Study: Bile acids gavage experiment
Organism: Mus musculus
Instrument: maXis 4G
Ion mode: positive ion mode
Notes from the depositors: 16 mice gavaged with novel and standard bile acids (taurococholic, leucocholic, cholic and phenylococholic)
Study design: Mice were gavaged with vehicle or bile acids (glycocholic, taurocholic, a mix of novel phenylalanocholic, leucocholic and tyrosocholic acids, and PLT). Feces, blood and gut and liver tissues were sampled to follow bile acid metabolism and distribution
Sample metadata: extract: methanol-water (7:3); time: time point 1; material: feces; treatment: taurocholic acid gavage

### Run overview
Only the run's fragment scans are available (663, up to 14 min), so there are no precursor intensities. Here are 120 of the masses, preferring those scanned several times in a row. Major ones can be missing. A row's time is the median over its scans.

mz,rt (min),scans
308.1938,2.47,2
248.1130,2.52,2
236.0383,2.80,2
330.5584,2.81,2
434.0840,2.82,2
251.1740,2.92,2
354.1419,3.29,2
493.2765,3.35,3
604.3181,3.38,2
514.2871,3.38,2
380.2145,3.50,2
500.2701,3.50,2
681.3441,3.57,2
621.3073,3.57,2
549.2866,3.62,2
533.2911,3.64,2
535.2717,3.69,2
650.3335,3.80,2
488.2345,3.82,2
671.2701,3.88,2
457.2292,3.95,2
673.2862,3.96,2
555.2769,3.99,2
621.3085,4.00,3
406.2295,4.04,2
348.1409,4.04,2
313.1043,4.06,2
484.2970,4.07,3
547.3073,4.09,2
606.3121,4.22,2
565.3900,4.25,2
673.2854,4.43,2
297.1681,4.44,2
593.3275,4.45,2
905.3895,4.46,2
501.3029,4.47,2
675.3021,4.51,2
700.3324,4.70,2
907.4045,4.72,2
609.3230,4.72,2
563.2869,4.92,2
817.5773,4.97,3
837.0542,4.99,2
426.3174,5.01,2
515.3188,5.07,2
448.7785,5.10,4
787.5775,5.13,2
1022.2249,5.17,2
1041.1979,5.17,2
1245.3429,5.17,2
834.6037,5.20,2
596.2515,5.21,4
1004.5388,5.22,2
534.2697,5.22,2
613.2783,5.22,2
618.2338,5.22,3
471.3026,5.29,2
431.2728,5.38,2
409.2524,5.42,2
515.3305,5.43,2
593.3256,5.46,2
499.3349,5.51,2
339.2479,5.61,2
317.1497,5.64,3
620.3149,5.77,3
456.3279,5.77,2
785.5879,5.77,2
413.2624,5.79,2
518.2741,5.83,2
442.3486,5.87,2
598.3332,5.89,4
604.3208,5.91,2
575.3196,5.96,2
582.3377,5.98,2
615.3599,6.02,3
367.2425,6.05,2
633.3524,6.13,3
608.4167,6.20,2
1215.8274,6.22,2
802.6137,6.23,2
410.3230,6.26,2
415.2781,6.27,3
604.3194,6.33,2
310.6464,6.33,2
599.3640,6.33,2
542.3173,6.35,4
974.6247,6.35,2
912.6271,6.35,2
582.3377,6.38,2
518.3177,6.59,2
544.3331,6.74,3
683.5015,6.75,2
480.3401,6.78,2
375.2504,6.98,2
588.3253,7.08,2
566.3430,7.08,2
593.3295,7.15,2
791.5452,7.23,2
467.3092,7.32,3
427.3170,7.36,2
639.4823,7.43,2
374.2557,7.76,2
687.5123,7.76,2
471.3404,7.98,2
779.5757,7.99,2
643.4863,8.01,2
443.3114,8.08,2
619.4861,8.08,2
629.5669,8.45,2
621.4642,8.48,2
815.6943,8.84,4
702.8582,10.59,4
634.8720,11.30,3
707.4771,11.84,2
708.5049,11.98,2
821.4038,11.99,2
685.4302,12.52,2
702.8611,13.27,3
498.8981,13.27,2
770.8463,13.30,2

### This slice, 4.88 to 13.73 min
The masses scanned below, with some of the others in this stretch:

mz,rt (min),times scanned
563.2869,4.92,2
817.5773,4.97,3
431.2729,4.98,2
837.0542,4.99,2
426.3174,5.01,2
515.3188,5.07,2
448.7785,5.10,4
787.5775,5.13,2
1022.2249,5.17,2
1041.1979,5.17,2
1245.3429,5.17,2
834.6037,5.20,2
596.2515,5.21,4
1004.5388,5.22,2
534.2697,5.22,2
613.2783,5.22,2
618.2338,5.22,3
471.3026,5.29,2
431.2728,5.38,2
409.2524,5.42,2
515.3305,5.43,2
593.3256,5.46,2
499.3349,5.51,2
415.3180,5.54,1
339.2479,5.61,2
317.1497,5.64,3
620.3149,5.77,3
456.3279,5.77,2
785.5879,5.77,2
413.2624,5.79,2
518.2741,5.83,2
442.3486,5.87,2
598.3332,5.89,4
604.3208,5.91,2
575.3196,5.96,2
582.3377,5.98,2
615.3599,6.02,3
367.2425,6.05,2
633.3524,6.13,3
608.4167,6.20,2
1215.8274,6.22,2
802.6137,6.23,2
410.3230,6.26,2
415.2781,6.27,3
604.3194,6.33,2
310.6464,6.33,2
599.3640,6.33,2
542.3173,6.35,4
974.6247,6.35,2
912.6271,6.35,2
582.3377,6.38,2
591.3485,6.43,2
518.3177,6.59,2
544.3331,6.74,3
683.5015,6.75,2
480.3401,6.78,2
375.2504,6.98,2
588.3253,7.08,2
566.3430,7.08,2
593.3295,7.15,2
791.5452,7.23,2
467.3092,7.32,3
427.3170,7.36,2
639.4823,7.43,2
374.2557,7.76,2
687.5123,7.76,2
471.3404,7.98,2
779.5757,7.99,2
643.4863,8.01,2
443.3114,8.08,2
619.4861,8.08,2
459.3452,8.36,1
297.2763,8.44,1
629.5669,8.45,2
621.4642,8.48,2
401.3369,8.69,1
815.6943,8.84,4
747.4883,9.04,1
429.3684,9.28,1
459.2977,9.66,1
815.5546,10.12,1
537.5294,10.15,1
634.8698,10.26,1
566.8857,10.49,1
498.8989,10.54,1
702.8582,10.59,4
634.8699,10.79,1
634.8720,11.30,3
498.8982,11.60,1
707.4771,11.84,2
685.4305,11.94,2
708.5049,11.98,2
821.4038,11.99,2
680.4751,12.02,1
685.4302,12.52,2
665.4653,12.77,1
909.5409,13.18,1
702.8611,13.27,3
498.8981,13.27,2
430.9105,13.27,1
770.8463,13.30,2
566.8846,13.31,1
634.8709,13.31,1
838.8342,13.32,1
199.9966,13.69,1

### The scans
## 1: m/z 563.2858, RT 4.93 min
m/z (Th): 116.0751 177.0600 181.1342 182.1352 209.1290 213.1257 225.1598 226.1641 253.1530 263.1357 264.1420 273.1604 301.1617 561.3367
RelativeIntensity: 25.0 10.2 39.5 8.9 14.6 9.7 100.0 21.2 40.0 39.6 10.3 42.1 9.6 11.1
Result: Ion formula probably C28H43N4O6S+.
Assigned peaks:
- 301.1617 C19H25OS+
- 273.1604 C16H21N2O2+
- 263.1357 C9H19N4O5+
- 225.1598 C12H21N2O2+
- 209.1290 C11H17N2O2+
- 181.1342 C10H17N2O+
- 177.0600 C10H11NS+•

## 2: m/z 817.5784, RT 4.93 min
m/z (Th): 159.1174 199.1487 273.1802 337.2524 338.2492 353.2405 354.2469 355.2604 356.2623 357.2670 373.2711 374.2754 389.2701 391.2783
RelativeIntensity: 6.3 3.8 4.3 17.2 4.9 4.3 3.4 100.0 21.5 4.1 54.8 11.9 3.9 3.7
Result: Composition C48H81O10+; not identified further. This scan alone may not settle the call.

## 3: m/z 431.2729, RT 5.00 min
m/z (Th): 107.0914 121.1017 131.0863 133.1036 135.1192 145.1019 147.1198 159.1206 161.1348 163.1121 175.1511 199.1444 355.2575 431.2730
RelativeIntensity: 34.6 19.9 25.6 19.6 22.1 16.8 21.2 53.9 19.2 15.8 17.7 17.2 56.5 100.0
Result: Fragments with one fitting formula: 145.1019 C11H13+, 131.0863 C10H11+, 121.1017 C9H13+.

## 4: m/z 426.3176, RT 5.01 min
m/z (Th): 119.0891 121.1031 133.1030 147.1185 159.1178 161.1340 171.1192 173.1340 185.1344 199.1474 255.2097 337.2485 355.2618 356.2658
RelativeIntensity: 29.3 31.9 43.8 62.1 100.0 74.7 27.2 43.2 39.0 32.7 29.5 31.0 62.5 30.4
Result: Composition C24H44NO5+; not identified further. This scan alone may not settle the call.

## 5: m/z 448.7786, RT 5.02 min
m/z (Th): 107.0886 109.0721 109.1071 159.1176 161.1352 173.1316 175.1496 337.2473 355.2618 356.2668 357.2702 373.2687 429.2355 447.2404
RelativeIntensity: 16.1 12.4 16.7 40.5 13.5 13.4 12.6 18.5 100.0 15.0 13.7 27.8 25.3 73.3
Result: Fragments with one fitting formula: 159.1176 C12H15+.

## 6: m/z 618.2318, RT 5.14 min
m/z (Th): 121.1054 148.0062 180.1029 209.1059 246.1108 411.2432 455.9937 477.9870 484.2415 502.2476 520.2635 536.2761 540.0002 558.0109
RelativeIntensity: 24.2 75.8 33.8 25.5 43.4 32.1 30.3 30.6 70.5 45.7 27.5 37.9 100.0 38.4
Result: Composition C26H45NNaO10S2+; not identified further. This scan alone may not settle the call.
Assigned peaks:
- 484.2415 C21H42NO7S2+
- 411.2432 C19H39O7S+
- 246.1108 C12H17NNaO3+
- 209.1059 C11H15NO3+•
- 180.1029 C10H14NO2+
- 148.0062 C4H6NO3S+

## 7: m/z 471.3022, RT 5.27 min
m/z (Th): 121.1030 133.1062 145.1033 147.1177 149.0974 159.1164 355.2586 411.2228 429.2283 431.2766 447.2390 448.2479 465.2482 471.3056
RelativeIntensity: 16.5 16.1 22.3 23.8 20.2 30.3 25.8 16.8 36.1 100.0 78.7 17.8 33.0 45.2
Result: Fragments with one fitting formula: 149.0974 C10H13O+, 147.1177 C11H15+.

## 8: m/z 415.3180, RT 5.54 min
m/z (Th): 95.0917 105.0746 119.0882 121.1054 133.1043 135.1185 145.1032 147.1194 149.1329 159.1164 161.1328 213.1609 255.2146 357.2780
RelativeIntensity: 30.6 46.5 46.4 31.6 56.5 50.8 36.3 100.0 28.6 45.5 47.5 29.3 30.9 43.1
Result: Composition C27H43O3+; not identified further. Some main peaks are unassigned, so the spectrum may be mixed.

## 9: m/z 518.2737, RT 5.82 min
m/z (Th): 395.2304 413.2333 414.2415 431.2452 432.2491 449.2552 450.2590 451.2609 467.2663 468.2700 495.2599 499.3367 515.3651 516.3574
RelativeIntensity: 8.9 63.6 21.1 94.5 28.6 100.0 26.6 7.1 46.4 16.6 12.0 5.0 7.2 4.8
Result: Candidate ion formulas, none certain: C28H40NO8+ 0.18.

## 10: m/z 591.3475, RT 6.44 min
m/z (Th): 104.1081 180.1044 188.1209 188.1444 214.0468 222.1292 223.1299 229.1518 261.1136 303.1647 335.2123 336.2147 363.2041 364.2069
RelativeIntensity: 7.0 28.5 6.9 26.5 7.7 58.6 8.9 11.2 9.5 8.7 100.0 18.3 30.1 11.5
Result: Fragments with one fitting formula: 104.1081 C5H14NO+.

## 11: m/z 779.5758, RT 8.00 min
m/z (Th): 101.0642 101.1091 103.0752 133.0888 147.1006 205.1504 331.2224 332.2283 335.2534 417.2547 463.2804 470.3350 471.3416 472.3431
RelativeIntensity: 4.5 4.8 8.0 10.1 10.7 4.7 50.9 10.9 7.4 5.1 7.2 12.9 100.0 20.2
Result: Ion formula probably C47H80NaO7+.
Assigned peaks:
- 471.3416 C28H48NaO4+
- 470.3350 C28H47NaO4+•
- 463.2804 C28H40NaO4+
- 331.2224 C19H32NaO3+
- 147.1006 C7H15O3+
- 103.0752 C5H11O2+

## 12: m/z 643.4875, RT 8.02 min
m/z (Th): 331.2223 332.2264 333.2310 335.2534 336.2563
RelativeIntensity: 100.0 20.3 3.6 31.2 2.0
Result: Candidate ion formulas, none certain: C35H67N2O8+ 0.08.

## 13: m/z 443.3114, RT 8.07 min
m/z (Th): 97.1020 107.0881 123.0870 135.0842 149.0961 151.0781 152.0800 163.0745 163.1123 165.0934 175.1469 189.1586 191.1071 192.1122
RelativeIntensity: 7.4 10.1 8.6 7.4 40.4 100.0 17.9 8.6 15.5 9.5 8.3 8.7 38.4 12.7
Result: Ion formula probably C28H43O4+. This scan alone may not settle the call. Some main peaks are unassigned, so the spectrum may be mixed.

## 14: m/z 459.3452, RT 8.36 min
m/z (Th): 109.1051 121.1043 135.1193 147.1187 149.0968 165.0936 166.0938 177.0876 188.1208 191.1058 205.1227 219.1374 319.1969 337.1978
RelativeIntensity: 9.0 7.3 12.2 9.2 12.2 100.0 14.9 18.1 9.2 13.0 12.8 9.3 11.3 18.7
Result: Ion formula probably C29H47O4+. Some main peaks are unassigned, so the spectrum may be mixed.

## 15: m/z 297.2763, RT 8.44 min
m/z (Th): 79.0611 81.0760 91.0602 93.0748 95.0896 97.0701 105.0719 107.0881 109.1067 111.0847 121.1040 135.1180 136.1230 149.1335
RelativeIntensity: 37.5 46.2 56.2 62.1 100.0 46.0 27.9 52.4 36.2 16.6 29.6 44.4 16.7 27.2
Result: Unknown.

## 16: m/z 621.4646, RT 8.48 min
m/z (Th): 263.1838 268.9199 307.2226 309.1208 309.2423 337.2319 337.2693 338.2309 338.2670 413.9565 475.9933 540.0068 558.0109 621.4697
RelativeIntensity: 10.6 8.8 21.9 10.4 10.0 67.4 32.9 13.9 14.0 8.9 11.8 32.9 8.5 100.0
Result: Ion formula probably C35H66NaO7+. This scan alone may not settle the call.

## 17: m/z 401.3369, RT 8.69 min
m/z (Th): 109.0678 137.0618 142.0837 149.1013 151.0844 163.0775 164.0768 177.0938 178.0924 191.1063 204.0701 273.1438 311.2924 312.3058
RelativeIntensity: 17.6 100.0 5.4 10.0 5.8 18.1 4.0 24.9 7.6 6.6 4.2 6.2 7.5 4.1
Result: Ion formula probably C27H45O2+. This scan alone may not settle the call. Some main peaks are unassigned, so the spectrum may be mixed.

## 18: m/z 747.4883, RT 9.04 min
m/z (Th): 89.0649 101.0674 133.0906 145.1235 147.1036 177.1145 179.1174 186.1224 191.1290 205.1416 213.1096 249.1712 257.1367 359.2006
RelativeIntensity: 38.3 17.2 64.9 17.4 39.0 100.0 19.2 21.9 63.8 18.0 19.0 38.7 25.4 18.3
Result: Ion formula probably C41H73NaO8P+. Another ion of the same compound would help confirm this. Some main peaks are unassigned, so the spectrum may be mixed.

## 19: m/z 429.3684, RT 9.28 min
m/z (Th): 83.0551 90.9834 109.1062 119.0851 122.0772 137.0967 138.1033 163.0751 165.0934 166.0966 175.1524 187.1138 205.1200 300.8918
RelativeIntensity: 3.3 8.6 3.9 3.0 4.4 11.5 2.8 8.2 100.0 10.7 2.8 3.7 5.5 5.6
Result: Ion formula probably C29H49O2+. This scan alone may not settle the call. Some main peaks are unassigned, so the spectrum may be mixed.

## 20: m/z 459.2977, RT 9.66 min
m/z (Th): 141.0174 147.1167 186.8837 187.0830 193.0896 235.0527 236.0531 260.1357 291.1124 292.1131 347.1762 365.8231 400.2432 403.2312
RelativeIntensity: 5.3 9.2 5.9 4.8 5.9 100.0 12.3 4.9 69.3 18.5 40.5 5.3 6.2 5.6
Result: Ion formula probably C28H44O3P+. Another ion of the same compound would help confirm this.
Assigned peaks:
- 347.1762 C20H28O3P+
- 235.0527 C12H12O3P+
- 147.1167 C11H15+

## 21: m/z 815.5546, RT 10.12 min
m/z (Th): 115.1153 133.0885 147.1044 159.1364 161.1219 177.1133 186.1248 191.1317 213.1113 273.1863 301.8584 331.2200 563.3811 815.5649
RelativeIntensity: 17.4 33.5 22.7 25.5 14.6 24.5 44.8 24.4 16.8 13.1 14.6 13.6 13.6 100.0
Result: Ion formula probably C46H81NaO8P+. Another ion of the same compound would help confirm this.

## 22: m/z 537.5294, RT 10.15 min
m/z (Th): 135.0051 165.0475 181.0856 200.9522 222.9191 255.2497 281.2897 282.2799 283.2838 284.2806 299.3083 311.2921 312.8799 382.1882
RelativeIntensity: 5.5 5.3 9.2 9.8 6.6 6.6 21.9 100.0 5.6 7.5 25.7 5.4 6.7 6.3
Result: Ion formula probably C34H69N2O2+. This scan alone may not settle the call.
Assigned peaks:
- 299.3083 C18H39N2O+
- 282.2799 C18H36NO+
Ranked candidates for C34H68N2O2 [M+H]+:
- N-[2-(hexadecanoylamino)ethyl]hexadecanamide, CCCCCCCCCCCCCCCC(=O)NCCNC(=O)CCCCCCCCCCCCCCC 0.33
- 2-hexyl-N-[2-(2-hexyldecanoylamino)ethyl]decanamide, CCCCCCCCC(CCCCCC)C(=O)NCCNC(=O)C(CCCCCC)CCCCCCCC 0.04
- none of these 0.63

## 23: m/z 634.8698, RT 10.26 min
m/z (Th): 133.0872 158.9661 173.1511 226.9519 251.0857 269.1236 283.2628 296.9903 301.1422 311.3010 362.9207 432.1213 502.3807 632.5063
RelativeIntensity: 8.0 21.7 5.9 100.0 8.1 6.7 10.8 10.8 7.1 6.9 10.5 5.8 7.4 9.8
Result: Likely inorganic or metal-containing ion. This scan alone may not settle the call.

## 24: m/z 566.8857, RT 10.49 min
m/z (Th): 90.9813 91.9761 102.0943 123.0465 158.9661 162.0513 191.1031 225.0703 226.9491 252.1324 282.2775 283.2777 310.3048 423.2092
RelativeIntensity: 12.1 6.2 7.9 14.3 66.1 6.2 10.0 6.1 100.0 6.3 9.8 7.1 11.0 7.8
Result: Likely salt cluster ion. This scan alone may not settle the call.

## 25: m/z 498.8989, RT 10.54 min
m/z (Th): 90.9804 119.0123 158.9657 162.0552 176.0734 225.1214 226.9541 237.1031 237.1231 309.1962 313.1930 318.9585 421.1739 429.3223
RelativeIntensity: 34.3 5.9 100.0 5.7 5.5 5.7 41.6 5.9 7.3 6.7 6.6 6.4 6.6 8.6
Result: Likely salt cluster ion.

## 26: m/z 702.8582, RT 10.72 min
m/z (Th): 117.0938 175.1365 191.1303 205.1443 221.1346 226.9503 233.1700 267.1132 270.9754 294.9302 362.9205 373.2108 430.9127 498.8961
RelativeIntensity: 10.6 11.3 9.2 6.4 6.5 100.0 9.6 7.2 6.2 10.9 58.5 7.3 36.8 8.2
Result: Likely salt cluster ion. This scan alone may not settle the call.

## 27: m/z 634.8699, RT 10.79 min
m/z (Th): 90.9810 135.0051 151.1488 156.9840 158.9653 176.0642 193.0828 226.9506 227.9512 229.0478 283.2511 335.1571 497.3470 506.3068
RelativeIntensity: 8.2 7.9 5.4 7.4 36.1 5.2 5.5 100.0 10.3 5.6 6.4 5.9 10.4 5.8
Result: Likely inorganic or metal-containing ion. This scan alone may not settle the call.

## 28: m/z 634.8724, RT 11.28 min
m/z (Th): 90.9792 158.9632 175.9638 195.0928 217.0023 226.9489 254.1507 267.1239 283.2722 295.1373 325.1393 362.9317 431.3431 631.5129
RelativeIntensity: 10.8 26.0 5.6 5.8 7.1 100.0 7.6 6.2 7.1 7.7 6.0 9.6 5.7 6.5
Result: Likely salt cluster ion. This scan alone may not settle the call.

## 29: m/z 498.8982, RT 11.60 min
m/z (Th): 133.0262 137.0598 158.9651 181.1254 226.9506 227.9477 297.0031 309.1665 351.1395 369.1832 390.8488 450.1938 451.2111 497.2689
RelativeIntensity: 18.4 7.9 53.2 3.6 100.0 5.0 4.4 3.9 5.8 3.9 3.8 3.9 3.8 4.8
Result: Likely salt cluster ion.

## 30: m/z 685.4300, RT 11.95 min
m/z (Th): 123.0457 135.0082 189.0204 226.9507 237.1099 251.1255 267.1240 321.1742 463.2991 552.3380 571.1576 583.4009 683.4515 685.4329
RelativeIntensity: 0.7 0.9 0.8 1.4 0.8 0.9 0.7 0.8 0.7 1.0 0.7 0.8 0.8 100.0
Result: Ion formula probably C42H63NaO4P+. Another ion of the same compound would help confirm this.

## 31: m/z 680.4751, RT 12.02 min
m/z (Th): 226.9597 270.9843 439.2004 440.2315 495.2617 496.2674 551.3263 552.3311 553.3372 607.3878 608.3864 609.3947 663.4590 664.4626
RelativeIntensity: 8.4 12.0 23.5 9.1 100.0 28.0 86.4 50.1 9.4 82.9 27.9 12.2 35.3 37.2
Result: Ion formula probably C42H67NO4P+.
Assigned peaks:
- 664.4626 C42H65O4P+•
- 663.4590 C42H64O4P+
- 608.3864 C37H55NO4P+
- 607.3878 C38H56O4P+
- 551.3263 C34H48O4P+

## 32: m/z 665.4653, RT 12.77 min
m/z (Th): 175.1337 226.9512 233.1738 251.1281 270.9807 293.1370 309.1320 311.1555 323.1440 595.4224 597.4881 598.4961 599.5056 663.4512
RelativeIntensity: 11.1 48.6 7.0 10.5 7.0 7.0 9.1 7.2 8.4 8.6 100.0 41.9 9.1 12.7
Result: Unknown.

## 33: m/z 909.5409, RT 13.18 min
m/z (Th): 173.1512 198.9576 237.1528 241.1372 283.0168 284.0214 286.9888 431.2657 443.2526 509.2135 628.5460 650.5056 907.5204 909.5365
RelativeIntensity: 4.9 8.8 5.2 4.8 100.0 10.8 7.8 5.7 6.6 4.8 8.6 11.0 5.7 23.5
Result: Ion C47H83NaO13P+, likely [M+Na]+ of C47H83O13P; structure open.
Assigned peaks:
- 431.2657 C22H39O8+

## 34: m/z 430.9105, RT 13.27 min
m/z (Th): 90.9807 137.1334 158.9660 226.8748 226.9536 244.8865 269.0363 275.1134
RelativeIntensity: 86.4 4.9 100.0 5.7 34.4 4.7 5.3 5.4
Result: Likely salt cluster ion.

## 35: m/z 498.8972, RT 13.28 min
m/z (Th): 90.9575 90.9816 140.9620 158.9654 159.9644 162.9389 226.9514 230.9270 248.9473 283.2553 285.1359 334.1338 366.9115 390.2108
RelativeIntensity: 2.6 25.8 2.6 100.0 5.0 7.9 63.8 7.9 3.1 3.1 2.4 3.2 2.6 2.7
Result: Likely salt cluster ion.

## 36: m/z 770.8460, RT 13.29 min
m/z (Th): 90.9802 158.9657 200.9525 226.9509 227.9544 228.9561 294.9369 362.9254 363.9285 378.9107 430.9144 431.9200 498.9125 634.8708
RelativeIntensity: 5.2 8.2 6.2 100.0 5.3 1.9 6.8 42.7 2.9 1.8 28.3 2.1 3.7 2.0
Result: Likely salt cluster ion. This scan alone may not settle the call.

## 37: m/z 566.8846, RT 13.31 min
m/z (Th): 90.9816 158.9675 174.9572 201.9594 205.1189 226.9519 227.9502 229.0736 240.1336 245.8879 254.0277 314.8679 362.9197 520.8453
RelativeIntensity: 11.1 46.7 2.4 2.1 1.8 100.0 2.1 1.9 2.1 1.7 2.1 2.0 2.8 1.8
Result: Likely salt cluster ion.

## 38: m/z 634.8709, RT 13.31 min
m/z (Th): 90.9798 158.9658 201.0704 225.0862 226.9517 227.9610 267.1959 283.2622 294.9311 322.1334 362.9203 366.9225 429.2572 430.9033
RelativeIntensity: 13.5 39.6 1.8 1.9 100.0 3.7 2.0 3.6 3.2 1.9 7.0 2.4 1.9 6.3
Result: Likely salt cluster ion.

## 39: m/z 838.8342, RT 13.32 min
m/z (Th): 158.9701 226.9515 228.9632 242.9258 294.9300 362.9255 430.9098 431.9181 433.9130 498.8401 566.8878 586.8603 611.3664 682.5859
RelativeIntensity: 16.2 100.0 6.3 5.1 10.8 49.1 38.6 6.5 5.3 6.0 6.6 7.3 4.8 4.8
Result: Likely salt cluster ion.

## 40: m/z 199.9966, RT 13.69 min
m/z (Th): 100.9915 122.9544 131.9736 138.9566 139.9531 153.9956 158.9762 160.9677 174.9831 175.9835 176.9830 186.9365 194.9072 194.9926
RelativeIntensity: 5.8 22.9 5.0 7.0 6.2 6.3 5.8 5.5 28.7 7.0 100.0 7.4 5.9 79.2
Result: Likely inorganic or metal-containing ion.

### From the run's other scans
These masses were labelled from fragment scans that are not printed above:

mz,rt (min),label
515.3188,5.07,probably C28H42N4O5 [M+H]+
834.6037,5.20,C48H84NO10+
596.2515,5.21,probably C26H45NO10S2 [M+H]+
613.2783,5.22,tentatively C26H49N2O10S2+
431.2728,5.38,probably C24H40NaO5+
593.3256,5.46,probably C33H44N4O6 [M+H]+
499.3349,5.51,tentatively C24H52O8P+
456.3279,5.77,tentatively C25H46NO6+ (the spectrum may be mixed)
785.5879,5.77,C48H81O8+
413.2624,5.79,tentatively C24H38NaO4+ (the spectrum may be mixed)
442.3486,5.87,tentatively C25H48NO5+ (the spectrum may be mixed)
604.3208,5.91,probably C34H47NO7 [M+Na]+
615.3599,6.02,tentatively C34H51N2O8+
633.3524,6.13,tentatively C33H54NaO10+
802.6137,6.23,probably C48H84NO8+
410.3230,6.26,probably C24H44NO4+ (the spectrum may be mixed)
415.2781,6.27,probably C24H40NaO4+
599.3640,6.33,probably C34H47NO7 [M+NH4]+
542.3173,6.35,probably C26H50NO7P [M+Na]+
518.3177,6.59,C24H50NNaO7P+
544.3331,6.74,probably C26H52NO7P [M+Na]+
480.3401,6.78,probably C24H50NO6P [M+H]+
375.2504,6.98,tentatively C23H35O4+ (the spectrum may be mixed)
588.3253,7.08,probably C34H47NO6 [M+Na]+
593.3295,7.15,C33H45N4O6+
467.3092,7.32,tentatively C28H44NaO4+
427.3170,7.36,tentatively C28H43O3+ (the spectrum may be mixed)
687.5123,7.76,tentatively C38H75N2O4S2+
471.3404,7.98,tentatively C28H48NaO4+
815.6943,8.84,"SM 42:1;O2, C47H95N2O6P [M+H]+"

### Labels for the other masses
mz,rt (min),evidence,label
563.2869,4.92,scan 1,tentatively C28H43N4O6S+
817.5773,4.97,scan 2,probably C48H81O10+
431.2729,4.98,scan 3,unknown
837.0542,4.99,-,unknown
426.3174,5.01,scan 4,probably C24H44NO5+
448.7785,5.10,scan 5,unknown
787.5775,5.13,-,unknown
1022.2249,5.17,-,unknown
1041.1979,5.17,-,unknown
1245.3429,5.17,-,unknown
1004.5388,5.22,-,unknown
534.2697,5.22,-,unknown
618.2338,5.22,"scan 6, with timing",probably [M+Na]+ of the molecule that gives 596.2515 (C26H45NO10S2)
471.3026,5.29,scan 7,unknown
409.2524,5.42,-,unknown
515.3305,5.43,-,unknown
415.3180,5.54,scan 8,probably C27H43O3+ (the spectrum may be mixed)
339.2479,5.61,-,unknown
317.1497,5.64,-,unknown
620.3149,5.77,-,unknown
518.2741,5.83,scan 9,unknown
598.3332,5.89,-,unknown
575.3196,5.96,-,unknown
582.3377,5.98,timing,probably [M+H]+ of the molecule that gives 604.3208 (C34H47NO7)
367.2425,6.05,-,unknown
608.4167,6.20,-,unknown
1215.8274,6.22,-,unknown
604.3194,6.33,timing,probably [M+Na]+ of the molecule that gives 599.3640 (C34H47NO7)
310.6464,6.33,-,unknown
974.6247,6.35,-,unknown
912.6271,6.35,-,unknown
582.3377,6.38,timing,probably [M+H]+ of the molecule that gives 599.3640 (C34H47NO7)
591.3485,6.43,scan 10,unknown
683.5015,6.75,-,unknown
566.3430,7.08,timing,probably [M+H]+ of the molecule that gives 588.3253 (C34H47NO6)
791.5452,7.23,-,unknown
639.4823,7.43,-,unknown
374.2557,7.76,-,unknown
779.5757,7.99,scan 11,tentatively C47H80NaO7+
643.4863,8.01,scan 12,unknown
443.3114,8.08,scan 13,tentatively C28H43O4+ (the spectrum may be mixed)
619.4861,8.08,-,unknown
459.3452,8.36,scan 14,tentatively C29H47O4+ (the spectrum may be mixed)
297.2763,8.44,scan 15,unknown
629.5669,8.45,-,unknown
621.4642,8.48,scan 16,tentatively C35H66NaO7+
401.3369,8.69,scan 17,tentatively C27H45O2+ (the spectrum may be mixed)
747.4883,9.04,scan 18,tentatively C41H73NaO8P+ (the spectrum may be mixed)
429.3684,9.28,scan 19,tentatively C29H49O2+ (the spectrum may be mixed)
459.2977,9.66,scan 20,tentatively C28H44O3P+
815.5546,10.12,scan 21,tentatively C46H81NaO8P+
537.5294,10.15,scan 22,tentatively C34H69N2O2+
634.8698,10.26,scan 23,probably an inorganic or metal-containing ion
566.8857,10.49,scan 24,probably a salt cluster ion
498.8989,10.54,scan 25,probably a salt cluster ion
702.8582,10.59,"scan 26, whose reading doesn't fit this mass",unknown
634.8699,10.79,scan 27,probably an inorganic or metal-containing ion
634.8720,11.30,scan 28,probably a salt cluster ion
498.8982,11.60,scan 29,probably a salt cluster ion
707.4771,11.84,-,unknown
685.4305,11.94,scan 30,tentatively C42H63NaO4P+
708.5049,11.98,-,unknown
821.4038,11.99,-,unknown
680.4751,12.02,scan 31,tentatively C42H67NO4P+
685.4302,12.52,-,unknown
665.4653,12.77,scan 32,unknown
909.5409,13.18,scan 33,probably C47H83O13P [M+Na]+
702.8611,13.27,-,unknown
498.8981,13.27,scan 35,probably a salt cluster ion
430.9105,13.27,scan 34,probably a salt cluster ion
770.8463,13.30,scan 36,probably a salt cluster ion
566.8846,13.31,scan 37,probably a salt cluster ion
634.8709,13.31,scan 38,probably a salt cluster ion
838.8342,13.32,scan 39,probably a salt cluster ion
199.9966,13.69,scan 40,probably an inorganic or metal-containing ion

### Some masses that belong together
- At 5.21 min, 2 masses probably come from one molecule, C26H45NO10S2: 596.2515 [M+H]+ and 618.2338 [M+Na]+.
- At 5.91 min, 2 masses probably come from one molecule, C34H47NO7: 604.3208 [M+Na]+ and 582.3377 [M+H]+.
- At 6.33 min, 3 masses probably come from one molecule, C34H47NO7: 599.3640 [M+NH4]+, 582.3377 [M+H]+ and 604.3194 [M+Na]+.
- At 7.08 min, 2 masses probably come from one molecule, C34H47NO6: 588.3253 [M+Na]+ and 566.3430 [M+H]+.